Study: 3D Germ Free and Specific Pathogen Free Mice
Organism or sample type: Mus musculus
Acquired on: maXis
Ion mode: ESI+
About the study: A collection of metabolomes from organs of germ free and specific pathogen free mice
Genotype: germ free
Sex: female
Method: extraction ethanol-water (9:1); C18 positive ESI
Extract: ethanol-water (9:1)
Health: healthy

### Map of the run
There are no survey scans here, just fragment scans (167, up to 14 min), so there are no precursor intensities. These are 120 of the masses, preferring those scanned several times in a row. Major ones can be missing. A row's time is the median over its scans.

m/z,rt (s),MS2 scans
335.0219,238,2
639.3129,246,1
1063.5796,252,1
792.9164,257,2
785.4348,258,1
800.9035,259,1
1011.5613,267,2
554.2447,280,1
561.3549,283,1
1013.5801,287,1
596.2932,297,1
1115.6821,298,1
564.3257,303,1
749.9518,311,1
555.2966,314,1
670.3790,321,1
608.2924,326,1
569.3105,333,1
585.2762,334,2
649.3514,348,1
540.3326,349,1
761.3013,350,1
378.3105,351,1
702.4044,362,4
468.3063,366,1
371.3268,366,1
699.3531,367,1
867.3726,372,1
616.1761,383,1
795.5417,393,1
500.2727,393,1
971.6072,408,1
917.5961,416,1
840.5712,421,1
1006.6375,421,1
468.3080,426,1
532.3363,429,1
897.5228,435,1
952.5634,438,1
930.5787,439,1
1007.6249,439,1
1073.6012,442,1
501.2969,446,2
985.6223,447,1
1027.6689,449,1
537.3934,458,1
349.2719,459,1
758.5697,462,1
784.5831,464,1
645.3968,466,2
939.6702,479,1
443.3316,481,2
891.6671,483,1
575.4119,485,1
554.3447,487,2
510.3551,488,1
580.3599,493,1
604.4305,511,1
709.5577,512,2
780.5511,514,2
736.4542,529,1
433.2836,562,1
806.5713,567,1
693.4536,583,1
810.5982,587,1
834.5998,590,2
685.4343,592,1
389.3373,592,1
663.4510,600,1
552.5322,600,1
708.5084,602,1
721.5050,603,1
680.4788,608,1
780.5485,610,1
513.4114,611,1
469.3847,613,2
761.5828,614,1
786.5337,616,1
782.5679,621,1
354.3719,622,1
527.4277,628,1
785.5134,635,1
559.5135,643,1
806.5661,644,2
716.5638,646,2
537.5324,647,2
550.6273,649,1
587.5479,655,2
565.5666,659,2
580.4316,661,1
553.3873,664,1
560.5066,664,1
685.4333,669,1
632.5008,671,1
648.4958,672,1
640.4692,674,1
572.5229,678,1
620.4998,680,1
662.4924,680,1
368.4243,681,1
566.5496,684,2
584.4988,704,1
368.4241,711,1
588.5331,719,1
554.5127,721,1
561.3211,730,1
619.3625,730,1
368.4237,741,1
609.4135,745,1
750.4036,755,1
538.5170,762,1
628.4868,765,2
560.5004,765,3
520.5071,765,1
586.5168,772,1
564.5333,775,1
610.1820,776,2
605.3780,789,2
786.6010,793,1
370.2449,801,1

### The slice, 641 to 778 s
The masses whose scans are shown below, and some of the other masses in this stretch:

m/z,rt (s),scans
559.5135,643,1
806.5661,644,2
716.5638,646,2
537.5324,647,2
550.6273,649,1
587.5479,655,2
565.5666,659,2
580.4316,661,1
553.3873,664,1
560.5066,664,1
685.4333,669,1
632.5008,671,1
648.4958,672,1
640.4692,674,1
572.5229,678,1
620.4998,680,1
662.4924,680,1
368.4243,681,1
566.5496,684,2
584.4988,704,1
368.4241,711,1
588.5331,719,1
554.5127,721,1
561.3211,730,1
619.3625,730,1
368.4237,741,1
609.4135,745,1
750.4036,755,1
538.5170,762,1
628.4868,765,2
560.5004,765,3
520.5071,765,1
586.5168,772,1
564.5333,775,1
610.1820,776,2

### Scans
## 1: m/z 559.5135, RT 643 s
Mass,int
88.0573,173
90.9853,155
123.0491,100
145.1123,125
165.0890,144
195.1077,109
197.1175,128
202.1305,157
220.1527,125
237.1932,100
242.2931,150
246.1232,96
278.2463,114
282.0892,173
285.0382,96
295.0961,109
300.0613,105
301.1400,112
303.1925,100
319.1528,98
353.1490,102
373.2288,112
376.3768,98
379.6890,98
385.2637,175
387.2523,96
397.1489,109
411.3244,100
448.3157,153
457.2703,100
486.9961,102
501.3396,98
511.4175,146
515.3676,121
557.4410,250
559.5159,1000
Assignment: Best ion formula, uncertain: C34H68N2NaO2+. This ion alone may not settle the call.

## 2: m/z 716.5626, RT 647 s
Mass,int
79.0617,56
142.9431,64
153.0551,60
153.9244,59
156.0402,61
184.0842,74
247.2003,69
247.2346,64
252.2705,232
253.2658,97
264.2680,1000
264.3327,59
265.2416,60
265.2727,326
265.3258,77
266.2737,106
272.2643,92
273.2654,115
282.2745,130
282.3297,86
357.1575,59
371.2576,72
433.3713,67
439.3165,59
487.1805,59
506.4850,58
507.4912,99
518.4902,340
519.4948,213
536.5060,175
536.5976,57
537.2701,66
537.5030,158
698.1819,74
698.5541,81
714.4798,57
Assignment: Tentatively the lipid HexCer 34:1;O3 (C40H77NO9, [M+H]+).
Fragment ions: 698.5541 = C40H76NO8+ (loss of H2O); 537.5030 = C38H65O+; 536.5060 = C34H66NO3+; 519.4948 = C38H63+; 518.4902 = C34H64NO2+; 507.4912 = C37H63+; 371.2576 = C24H35O3+; 264.2680 = C18H34N+; 153.0551 = C8H9O3+

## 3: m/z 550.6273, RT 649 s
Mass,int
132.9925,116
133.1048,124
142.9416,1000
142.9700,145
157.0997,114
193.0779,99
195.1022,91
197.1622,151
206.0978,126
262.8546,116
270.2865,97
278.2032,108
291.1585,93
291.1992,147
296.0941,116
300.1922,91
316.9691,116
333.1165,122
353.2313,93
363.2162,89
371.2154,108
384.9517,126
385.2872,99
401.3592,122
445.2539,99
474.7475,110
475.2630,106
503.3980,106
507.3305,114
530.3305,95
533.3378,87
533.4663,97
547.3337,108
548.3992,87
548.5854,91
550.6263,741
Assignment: Best ion formula, uncertain: C38H80N+. Some main peaks are unassigned, so the spectrum may be mixed.

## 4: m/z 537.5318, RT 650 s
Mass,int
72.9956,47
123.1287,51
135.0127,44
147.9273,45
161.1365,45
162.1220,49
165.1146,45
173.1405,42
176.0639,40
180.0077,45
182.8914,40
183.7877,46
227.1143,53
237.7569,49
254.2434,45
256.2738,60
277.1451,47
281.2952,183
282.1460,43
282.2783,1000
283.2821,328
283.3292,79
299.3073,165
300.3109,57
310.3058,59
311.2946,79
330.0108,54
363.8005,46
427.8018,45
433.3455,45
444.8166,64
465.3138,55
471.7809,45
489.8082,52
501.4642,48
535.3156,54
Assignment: Best ion formula, uncertain: C34H69N2O2+. A better scan would help confirm this.
Ranked candidates for C34H68N2O2 [M+H]+: N-[2-(hexadecanoylamino)ethyl]hexadecanamide, CCCCCCCCCCCCCCCC(=O)NCCNC(=O)CCCCCCCCCCCCCCC, p=22%; 2-hexyl-N-[2-(2-hexyldecanoylamino)ethyl]decanamide, CCCCCCCCC(CCCCCC)C(=O)NCCNC(=O)C(CCCCCC)CCCCCCCC, p=5%; other, p=73%
Fragment ions: 311.2946 = C20H39O2+; 299.3073 = C18H39N2O+; 282.2783 = C18H36NO+; 281.2952 = C18H37N2+

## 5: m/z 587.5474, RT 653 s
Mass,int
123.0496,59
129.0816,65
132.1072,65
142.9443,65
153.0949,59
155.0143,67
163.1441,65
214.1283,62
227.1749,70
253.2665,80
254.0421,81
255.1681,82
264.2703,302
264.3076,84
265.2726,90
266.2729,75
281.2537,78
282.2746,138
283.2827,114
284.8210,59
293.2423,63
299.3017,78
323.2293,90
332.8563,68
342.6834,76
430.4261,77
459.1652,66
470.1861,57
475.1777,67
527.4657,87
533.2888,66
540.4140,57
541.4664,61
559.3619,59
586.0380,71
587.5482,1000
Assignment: Best ion formula, uncertain: C36H72N2NaO2+. This ion alone may not settle the call.

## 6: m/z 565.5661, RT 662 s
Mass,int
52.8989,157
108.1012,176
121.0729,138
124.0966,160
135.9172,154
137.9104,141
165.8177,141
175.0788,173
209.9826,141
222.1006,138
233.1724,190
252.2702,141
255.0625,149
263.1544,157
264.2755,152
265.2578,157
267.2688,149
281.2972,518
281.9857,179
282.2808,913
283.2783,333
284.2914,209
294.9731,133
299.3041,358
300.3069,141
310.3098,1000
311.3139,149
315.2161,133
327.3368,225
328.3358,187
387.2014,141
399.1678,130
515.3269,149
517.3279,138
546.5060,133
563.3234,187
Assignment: Best ion formula, uncertain: C36H73N2O2+. Some main peaks are unassigned, so the spectrum may be mixed.

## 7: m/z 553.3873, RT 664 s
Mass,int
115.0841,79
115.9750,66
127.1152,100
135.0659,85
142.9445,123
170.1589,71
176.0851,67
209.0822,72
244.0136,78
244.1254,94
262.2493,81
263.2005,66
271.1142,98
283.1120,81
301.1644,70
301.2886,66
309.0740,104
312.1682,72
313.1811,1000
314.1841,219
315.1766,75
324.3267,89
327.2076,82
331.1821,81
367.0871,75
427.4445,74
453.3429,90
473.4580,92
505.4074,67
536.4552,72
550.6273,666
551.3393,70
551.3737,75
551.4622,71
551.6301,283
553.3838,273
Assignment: Best ion formula, uncertain: C33H54NaO5+. A better scan would help confirm this.

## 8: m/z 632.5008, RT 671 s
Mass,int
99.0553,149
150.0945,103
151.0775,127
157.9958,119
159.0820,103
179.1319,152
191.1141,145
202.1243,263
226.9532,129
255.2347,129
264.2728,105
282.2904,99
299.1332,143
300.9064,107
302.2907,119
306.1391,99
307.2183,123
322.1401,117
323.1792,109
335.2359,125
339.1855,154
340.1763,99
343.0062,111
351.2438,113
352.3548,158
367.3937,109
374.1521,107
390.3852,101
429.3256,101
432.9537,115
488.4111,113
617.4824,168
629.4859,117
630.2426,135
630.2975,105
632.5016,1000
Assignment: Ion formula C40H67NNaO3+; adduct and structure open. This ion alone may not settle the call.

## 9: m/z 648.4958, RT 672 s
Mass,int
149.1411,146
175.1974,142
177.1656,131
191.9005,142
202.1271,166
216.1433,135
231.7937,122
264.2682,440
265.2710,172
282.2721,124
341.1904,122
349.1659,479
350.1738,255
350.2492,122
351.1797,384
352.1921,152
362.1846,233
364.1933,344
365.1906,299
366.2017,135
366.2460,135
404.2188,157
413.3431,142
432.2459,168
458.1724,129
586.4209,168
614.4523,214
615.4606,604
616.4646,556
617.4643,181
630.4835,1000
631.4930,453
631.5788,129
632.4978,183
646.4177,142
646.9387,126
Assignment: Tentative formulas, best first: C37H66N3O6+ 0.24. Neutral losses: H2O to 630.4835.

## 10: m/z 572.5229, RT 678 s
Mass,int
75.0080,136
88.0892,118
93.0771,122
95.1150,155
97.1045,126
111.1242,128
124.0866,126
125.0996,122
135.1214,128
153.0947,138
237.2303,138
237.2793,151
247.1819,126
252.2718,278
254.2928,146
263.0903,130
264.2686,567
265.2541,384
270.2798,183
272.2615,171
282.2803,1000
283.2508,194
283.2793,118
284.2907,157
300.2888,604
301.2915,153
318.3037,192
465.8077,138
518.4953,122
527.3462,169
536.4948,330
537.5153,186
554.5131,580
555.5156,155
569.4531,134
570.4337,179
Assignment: C34H70NO5+; most likely C34H69NO5 as [M+H]+. No structure assigned.

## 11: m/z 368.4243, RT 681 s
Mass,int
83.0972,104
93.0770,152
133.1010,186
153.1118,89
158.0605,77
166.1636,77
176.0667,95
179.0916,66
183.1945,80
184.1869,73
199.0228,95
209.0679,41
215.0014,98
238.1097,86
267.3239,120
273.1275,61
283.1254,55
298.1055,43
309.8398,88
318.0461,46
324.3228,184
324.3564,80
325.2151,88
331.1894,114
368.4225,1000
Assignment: Best ion formula, uncertain: C25H54N+.

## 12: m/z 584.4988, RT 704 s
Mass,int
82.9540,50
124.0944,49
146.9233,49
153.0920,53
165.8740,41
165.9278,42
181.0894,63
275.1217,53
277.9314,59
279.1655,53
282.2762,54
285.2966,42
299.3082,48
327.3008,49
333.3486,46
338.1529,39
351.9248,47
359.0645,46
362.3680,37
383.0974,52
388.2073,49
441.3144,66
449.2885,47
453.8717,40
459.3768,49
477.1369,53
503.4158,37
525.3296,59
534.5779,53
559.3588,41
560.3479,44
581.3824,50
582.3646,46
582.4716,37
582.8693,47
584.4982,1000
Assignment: Best ion formula, uncertain: C36H67NNaO3+. This ion alone may not settle the call.

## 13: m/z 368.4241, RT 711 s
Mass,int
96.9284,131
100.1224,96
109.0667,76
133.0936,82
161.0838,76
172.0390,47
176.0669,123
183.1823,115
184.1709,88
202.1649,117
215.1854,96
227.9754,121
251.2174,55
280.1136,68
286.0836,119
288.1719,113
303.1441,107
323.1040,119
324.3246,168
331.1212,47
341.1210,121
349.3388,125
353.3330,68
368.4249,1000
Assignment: Best ion formula, uncertain: C25H54N+. A better scan would help confirm this. Some main peaks are unassigned, so the spectrum may be mixed.

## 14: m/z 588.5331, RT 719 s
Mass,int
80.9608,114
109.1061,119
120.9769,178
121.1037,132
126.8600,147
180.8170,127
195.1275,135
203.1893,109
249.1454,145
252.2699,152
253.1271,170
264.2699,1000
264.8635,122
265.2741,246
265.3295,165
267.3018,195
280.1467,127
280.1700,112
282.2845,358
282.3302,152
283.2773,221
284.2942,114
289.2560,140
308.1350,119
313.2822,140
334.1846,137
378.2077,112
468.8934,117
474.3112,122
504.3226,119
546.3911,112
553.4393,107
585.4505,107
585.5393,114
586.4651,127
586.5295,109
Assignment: Likely the lipid Cer 38:4;O2 (C38H69NO3, [M+H]+). Some main peaks are unassigned, so the spectrum may be mixed.

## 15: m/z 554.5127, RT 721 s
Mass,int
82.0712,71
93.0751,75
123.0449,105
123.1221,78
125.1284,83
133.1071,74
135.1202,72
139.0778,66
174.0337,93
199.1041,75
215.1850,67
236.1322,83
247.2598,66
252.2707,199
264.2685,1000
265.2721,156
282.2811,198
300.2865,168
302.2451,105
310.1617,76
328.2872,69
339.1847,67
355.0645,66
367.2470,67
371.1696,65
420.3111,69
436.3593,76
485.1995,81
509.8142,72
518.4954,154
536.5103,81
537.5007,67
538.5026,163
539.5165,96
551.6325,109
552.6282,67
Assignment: Likely the lipid Cer 34:1;O3 (C34H67NO4, [M+H]+).
Fragment ions: 518.4954 = C34H64NO2+ (loss of 2 H2O); 264.2685 = C18H34N+; 123.0449 = C7H7O2+

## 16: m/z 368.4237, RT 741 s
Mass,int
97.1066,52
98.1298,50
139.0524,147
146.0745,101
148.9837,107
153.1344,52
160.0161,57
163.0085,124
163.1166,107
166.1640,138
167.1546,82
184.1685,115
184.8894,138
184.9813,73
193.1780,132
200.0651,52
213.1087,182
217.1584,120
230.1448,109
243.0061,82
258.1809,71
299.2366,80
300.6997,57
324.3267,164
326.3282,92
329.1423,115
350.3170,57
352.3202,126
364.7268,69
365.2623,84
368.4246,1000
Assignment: Best ion formula, uncertain: C25H54N+. A better scan would help confirm this. Some main peaks are unassigned, so the spectrum may be mixed.

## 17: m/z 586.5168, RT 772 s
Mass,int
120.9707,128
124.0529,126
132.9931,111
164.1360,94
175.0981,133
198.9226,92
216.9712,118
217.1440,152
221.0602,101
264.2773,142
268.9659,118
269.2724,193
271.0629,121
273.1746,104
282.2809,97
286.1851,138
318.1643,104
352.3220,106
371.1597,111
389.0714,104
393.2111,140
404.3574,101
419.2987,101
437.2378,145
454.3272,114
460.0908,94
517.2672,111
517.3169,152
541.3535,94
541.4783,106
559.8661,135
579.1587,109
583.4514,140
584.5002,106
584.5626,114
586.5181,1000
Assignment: Ion formula C36H69NNaO3+; adduct and structure open. This ion alone may not settle the call.

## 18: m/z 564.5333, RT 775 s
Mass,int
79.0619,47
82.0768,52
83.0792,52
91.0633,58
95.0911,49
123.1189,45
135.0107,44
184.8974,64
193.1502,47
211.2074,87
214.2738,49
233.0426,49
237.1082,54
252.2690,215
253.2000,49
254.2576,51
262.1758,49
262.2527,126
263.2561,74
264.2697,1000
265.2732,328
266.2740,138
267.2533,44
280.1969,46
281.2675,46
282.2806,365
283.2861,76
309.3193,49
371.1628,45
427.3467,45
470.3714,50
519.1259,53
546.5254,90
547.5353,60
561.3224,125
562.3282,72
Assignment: Fragments are those of a ceramide. Mass fits Cer 18:1;O2/18:1, C36H69NO3, as [M+H]+.
Fragment ions: 546.5254 = C36H68NO2+ (loss of H2O); 282.2806 = C18H36NO+; 264.2697 = C18H34N+; 262.2527 = C18H32N+; 252.2690 = C17H34N+

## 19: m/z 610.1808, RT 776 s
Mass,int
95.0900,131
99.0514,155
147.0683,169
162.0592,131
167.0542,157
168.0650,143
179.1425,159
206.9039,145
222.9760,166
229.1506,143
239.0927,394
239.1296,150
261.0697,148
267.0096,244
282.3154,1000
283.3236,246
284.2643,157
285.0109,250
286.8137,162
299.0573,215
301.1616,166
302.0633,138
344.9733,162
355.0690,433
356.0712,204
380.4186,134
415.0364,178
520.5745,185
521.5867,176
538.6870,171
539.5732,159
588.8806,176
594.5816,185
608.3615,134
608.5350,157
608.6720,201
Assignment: Reads as siloxane background ion. A better scan would help confirm this.

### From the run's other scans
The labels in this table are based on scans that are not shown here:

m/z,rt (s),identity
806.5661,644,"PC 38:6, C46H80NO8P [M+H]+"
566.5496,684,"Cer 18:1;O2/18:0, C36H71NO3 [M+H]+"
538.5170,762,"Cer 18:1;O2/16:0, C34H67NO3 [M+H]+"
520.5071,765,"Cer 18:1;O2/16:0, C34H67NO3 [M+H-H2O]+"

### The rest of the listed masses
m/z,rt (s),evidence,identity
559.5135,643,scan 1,tentatively C34H68N2NaO2+
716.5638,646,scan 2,"tentatively HexCer 34:1;O3, C40H77NO9 [M+H]+"
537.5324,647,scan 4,tentatively C34H69N2O2+
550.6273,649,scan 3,tentatively C38H80N+ (the spectrum may be mixed)
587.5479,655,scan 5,tentatively C36H72N2NaO2+
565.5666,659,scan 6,tentatively C36H73N2O2+ (the spectrum may be mixed)
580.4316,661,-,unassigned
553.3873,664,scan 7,tentatively C33H54NaO5+
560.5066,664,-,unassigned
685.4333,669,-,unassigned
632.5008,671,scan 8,probably C40H67NNaO3+
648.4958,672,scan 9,unassigned
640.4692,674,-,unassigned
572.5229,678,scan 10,probably C34H69NO5 [M+H]+
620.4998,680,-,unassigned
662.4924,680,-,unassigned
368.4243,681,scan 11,tentatively C25H54N+
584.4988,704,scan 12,tentatively C36H67NNaO3+
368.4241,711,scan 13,tentatively C25H54N+ (the spectrum may be mixed)
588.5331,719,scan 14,"likely Cer 38:4;O2, C38H69NO3 [M+H]+ (the spectrum may be mixed)"
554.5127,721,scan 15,"likely Cer 34:1;O3, C34H67NO4 [M+H]+"
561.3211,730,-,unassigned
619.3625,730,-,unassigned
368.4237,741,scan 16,tentatively C25H54N+ (the spectrum may be mixed)
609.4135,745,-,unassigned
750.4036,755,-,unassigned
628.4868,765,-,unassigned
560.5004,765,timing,probably [M+Na]+ of the molecule that gives 538.5170 (Cer 18:1;O2/16:0)
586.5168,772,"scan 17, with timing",probably [M+Na]+ of the molecule that gives 564.5333 (Cer 18:1;O2/18:1)
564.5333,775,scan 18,"Cer 18:1;O2/18:1, C36H69NO3 [M+H]+"
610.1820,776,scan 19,probably a siloxane background ion

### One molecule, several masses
- At 762 s, 2 masses probably come from one molecule, Cer 18:1;O2/16:0 (C34H67NO3): 538.5170 [M+H]+ and 560.5004 [M+Na]+.
- At 775 s, 2 masses probably come from one molecule, Cer 18:1;O2/18:1 (C36H69NO3): 564.5333 [M+H]+ and 586.5168 [M+Na]+.